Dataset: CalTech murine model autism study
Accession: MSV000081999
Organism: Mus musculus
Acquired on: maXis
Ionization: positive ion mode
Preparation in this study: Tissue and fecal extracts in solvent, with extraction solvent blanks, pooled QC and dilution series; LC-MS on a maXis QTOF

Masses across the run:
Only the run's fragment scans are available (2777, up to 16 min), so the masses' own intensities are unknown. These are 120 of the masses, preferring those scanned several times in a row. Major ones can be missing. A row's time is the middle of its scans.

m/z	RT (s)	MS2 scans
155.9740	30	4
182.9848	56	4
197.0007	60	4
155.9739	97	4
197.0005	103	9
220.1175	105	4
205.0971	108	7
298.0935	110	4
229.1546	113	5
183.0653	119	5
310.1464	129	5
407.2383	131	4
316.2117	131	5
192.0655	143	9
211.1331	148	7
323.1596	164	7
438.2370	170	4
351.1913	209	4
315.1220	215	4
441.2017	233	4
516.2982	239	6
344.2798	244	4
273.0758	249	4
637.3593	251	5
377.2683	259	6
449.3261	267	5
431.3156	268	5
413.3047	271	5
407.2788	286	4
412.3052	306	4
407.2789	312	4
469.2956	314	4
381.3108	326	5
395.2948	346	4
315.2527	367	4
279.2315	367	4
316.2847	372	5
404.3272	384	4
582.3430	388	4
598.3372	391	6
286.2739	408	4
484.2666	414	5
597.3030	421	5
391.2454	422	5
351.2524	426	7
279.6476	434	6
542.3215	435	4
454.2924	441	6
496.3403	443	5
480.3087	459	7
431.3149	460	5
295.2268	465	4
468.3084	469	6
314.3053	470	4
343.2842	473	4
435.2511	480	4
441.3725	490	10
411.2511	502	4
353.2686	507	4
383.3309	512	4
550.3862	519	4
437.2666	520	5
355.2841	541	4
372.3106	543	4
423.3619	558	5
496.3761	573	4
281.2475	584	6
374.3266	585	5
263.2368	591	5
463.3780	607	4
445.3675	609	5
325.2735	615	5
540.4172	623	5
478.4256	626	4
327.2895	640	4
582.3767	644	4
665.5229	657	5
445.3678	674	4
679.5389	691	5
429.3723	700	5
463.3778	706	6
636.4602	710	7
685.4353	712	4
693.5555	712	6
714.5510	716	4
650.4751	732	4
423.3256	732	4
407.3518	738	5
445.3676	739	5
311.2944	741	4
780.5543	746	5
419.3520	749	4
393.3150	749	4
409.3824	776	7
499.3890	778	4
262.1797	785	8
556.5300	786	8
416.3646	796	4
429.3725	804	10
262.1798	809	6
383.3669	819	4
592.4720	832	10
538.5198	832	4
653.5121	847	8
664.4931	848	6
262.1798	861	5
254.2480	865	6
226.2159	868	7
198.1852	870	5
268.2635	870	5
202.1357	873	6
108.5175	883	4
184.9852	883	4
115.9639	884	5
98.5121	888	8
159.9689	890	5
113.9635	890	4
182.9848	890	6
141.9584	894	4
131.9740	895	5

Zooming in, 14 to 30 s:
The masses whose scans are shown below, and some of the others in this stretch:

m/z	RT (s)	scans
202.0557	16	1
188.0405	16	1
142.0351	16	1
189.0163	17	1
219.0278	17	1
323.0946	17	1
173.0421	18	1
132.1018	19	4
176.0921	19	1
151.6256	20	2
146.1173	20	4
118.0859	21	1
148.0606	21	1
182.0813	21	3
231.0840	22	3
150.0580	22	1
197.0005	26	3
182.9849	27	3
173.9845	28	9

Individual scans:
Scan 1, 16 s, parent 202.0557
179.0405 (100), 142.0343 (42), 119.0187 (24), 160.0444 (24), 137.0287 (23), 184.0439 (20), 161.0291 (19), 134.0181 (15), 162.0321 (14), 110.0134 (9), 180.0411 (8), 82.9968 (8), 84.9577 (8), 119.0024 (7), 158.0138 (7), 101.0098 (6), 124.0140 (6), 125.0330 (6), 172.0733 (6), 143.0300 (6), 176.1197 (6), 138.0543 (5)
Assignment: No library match. Formula: undetermined. Losses from the precursor: C2H2O to 160.0444, C2H4O2 to 142.0343.

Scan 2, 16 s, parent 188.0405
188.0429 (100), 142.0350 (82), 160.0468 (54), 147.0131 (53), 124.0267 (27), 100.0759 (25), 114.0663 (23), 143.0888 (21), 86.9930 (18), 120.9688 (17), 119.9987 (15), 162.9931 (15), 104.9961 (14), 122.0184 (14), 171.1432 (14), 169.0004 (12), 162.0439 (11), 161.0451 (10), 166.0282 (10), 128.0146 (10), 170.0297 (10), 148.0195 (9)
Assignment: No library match. Formula: undetermined. Losses from the precursor: H2O to 170.0297, CO to 160.0468, CH2O2 to 142.0350.

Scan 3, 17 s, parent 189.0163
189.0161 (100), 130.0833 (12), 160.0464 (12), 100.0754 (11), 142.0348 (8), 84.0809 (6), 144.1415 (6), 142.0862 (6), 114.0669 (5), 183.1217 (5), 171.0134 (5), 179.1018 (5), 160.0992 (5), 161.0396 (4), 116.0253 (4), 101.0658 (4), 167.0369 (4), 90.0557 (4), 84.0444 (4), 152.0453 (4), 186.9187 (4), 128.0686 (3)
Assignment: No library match. Formula: undetermined. By mass alone: 84.0444 C4H6NO+.

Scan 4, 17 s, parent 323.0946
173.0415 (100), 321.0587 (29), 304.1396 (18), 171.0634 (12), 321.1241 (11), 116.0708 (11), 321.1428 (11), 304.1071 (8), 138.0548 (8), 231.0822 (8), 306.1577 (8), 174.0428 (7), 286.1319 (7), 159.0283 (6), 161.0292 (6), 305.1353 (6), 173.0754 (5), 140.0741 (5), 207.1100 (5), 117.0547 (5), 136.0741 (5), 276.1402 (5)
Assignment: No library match. Formula: undetermined. By mass alone: 138.0548 C7H8NO2+, 116.0708 C5H10NO2+.

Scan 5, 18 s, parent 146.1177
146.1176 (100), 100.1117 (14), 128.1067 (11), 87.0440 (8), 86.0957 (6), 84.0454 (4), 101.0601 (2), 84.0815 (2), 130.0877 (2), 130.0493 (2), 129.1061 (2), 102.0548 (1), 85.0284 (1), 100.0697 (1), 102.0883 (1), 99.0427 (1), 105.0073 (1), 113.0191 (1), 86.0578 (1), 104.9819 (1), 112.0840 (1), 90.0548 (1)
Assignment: Ion formula C7H16NO2+; adduct and structure open. Estimated probability 1.00.
Fragment ions: 146.1176 = C7H16NO2+ (precursor) | 128.1067 = C7H14NO+ loss of H2O | 102.0548 = C4H8NO2+ loss of C3H8 | 101.0601 = C5H9O2+ loss of C2H7N | 100.1117 = C6H14N+ loss of CH2O2 | 87.0440 = C4H7O2+ loss of C3H9N | 86.0957 = C5H12N+ loss of C2H4O2 | 84.0815 = C5H10N+ loss of C2H6O2

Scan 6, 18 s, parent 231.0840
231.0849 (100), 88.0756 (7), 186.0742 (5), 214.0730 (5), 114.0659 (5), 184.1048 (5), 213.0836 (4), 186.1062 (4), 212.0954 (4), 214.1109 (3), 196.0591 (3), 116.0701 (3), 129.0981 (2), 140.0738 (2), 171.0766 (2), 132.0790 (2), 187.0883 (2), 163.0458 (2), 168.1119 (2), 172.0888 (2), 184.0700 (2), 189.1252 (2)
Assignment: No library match. Formula: undetermined. By mass alone: 171.0766 C7H11N2O3+, 114.0659 C4H8N3O+, 88.0756 C4H10NO+.

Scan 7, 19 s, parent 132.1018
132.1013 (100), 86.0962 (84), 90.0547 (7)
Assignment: Ion formula C6H14NO2+; adduct and structure open. Estimated probability 1.00. Class: Carboxylic acids and derivatives.
Fragment ions: 132.1013 = C6H14NO2+ (precursor) | 90.0547 = C3H8NO2+ loss of C3H6 | 86.0962 = C5H12N+ loss of CH2O2

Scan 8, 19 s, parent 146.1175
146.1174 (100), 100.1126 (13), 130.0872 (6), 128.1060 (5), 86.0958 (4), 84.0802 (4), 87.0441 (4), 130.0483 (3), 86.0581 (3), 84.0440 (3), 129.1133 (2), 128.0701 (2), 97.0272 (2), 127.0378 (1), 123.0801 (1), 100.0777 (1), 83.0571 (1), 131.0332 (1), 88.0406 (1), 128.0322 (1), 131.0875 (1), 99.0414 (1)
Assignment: Ion formula C7H16NO2+; adduct and structure open. Estimated probability 0.98. Class: Carboxylic acids and derivatives. A better scan would help confirm this.
Fragment ions: 146.1174 = C7H16NO2+ (precursor) | 130.0872 = C6H12NO2+ loss of CH4 | 128.1060 = C7H14NO+ loss of H2O | 100.1126 = C6H14N+ loss of CH2O2 | 87.0441 = C4H7O2+ loss of C3H9N | 86.0958 = C5H12N+ loss of C2H4O2 | 84.0802 = C5H10N+ loss of C2H6O2 | 84.0440 = C4H6NO+

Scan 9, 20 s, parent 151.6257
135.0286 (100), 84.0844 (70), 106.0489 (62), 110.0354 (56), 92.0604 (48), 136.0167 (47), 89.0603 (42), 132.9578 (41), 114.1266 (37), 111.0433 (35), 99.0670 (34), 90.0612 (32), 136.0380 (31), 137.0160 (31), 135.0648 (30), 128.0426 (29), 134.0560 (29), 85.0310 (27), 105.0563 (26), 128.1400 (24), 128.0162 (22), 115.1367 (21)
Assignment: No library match. Formula: undetermined.

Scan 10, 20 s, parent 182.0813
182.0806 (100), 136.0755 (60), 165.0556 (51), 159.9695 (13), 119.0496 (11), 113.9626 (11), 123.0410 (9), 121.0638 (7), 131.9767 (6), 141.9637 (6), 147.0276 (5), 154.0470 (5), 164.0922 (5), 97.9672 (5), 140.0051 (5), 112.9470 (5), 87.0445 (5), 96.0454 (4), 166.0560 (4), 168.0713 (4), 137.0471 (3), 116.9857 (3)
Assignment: Ion formula C9H12NO3+; adduct and structure open. A better scan would help confirm this.

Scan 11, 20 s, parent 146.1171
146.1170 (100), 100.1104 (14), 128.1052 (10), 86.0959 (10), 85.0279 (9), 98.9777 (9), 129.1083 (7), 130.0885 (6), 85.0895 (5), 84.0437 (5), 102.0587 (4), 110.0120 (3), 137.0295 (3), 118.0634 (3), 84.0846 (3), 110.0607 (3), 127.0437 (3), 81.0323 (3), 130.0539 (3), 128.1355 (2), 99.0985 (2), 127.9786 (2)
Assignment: Ion formula probably C7H16NO2+.

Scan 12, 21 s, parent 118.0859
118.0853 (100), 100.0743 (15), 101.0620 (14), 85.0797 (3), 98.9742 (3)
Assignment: Ion formula C5H12NO2+; adduct and structure open. A better scan would help confirm this.

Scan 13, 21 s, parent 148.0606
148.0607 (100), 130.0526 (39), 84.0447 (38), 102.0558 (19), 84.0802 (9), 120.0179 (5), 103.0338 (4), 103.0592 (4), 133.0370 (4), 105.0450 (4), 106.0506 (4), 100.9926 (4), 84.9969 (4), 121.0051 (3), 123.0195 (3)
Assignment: Ion formula C5H10NO4+; adduct and structure open. A better scan would help confirm this.

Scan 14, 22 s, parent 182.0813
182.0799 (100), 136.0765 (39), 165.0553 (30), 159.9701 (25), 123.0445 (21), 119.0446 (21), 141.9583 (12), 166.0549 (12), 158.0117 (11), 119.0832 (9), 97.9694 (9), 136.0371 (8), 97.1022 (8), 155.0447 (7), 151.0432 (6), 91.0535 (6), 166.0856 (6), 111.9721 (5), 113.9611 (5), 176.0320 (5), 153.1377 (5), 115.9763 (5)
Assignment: C9H12NO3+; most likely C9H11NO3 as [M+H]+. No structure assigned.

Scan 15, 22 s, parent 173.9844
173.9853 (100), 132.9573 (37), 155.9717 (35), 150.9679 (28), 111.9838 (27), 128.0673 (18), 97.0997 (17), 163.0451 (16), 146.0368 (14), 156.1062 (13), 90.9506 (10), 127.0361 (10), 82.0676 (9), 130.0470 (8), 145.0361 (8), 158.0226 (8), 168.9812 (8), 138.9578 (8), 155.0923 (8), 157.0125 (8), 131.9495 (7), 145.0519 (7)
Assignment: Likely inorganic or metal-containing ion. A better scan would help confirm this. Estimated probability 0.78.

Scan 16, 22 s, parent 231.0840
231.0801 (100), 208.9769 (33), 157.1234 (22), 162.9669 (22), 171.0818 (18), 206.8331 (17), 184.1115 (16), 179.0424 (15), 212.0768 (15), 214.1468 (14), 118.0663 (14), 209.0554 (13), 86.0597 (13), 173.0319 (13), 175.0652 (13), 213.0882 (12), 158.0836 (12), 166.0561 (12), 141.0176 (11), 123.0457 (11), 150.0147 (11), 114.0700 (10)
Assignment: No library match. Formula: undetermined. By mass alone: 86.0597 C4H8NO+.

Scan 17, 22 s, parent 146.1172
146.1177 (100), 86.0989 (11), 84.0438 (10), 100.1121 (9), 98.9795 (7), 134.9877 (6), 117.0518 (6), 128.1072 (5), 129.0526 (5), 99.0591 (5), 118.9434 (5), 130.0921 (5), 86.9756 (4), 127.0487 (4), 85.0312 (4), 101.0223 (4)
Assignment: Ion formula C7H16NO2+; adduct and structure open.

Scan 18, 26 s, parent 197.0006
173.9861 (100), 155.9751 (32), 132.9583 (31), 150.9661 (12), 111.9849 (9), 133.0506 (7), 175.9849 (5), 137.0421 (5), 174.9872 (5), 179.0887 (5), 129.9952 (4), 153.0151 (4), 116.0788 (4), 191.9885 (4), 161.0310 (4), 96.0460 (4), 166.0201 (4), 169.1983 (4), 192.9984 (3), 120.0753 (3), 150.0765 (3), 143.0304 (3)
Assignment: Likely inorganic or metal-containing ion. Estimated probability 0.80.

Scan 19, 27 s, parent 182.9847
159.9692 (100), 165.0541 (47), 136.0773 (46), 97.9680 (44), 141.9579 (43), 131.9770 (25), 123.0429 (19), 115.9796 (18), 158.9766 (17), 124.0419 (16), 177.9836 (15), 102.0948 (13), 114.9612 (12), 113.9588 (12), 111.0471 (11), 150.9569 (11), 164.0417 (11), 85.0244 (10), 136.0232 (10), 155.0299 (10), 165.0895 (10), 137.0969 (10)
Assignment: Likely inorganic or metal-containing ion. Estimated probability 0.80.

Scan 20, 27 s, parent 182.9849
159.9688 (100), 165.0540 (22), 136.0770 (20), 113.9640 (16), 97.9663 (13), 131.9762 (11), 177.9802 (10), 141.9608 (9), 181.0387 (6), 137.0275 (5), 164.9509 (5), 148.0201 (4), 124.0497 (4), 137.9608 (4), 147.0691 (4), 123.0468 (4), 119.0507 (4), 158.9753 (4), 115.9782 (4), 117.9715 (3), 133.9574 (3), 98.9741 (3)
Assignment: Likely inorganic or metal-containing ion. Estimated probability 0.80.

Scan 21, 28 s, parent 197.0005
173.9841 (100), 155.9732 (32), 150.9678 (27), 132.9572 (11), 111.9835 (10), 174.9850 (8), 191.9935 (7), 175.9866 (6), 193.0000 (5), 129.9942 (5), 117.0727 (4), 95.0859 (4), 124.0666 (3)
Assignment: Likely inorganic or metal-containing ion. Estimated probability 0.80.

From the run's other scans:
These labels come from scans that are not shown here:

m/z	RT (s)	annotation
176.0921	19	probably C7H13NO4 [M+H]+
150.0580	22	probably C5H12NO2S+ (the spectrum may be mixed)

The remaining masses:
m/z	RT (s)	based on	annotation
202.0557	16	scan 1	unlabelled
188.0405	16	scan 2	unlabelled
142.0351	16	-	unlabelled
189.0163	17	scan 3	unlabelled
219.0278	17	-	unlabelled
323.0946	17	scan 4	unlabelled
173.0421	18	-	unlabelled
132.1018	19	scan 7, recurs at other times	C6H14NO2+ (perhaps background, or a peak's tail)
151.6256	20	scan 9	unlabelled
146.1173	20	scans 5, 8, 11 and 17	C7H16NO2+
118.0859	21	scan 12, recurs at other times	probably C5H12NO2+ (perhaps background, or a peak's tail)
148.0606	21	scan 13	probably C5H10NO4+
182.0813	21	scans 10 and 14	probably C9H11NO3 [M+H]+
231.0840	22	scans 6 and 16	unlabelled
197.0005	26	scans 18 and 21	probably an inorganic or metal-containing ion
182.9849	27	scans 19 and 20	probably an inorganic or metal-containing ion
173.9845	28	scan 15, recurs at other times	probably an inorganic or metal-containing ion (perhaps background, or a peak's tail)